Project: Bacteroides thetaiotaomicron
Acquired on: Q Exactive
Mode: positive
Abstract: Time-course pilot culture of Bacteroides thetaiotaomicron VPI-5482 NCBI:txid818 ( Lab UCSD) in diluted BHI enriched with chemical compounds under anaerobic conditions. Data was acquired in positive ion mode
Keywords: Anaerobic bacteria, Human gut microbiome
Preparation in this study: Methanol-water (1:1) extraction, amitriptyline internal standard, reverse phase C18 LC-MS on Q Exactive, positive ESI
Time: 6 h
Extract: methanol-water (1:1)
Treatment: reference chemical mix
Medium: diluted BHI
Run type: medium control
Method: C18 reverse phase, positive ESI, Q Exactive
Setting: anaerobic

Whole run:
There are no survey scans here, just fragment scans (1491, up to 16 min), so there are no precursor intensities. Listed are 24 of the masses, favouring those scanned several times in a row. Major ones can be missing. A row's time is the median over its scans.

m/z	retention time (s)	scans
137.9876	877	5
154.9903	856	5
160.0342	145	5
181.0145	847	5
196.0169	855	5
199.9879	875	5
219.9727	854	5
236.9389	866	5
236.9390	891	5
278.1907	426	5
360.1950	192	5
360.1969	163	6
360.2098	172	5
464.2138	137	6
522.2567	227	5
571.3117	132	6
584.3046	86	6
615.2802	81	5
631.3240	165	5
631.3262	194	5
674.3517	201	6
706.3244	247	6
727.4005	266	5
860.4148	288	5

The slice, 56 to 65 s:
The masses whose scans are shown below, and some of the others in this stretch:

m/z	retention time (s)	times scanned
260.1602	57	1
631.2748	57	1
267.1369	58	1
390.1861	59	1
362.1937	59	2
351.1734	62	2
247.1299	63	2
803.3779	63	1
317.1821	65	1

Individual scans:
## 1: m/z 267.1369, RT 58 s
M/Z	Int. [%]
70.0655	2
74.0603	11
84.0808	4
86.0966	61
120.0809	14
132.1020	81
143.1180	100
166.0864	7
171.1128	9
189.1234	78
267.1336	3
Best ion formula, uncertain: C13H19N2O4+.
Annotated peaks: 74.0603: C3H8NO+ | 86.0966: C5H12N+ | 120.0809: C8H10N+ | 132.1020: C6H14NO2+ | 143.1180: C7H15N2O+ | 166.0864: C9H12NO2+ | 171.1128: C8H15N2O2+ | 267.1336: C13H19N2O4+ (precursor)

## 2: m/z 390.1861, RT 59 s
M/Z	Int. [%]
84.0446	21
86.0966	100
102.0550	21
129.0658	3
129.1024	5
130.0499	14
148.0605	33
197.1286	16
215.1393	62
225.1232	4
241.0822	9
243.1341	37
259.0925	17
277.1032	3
Tentatively Leu-Glu-Glu, CC(C)CC(N)C(=O)NC(CCC(=O)O)C(=O)NC(CCC(=O)O)C(=O)O or a related isomer (C16H27N3O8, [M+H]+).
Annotated peaks: 84.0446: C4H6NO+ | 86.0966: C5H12N+ | 102.0550: C4H8NO2+ | 129.1024: C6H13N2O+ | 130.0499: C5H8NO3+ | 148.0605: C5H10NO4+ | 197.1286: C10H17N2O2+ | 215.1393: C10H19N2O3+ | 241.0822: C10H13N2O5+ | 243.1341: C11H19N2O4+ | 259.0925: C10H15N2O6+
Ranked candidates for C16H27N3O8 [M+H]+: 40% Leu-Glu-Glu, CC(C)CC(N)C(=O)NC(CCC(=O)O)C(=O)NC(CCC(=O)O)C(=O)O | 6% Ile-Glu-Glu, CCC(C)C(N)C(=O)NC(CCC(=O)O)C(=O)NC(CCC(=O)O)C(=O)O | 54% other

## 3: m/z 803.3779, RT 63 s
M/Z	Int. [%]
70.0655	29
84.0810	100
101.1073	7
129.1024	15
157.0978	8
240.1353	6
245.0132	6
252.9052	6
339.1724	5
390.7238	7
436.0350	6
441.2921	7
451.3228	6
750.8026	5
Likely formula C33H54N8O15 ([M+H]+, ion C33H55N8O15+). A better scan would help confirm this.
Annotated peaks: 70.0655: C4H8N+ | 84.0810: C5H10N+ | 101.1073: C5H13N2+ | 129.1024: C6H13N2O+ | 157.0978: C7H13N2O2+ | 240.1353: C11H18N3O3+ | 451.3228: C19H43N6O6+
Ranked candidates for C33H54N8O15 [M+H]+: 16% CC(C)C(NC(=O)C(CC(=O)O)NC(=O)C(CCC(=O)O)NC(=O)C(N)CCCCN)C(=O)N1CCCC1C(=O)NC(CO)C(=O)NC(CCC(=O)O)C(=O)O (in silico) | 84% other

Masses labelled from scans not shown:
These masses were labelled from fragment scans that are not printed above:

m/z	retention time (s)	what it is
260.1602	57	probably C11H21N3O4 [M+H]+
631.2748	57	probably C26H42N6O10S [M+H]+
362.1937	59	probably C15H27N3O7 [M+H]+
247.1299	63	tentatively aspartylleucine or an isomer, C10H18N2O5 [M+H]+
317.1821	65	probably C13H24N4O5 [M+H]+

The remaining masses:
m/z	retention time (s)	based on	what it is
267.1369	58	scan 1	tentatively C13H19N2O4+
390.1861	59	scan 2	tentatively Leu-Glu-Glu or an isomer, C16H27N3O8 [M+H]+
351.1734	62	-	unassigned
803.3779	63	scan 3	probably C33H54N8O15 [M+H]+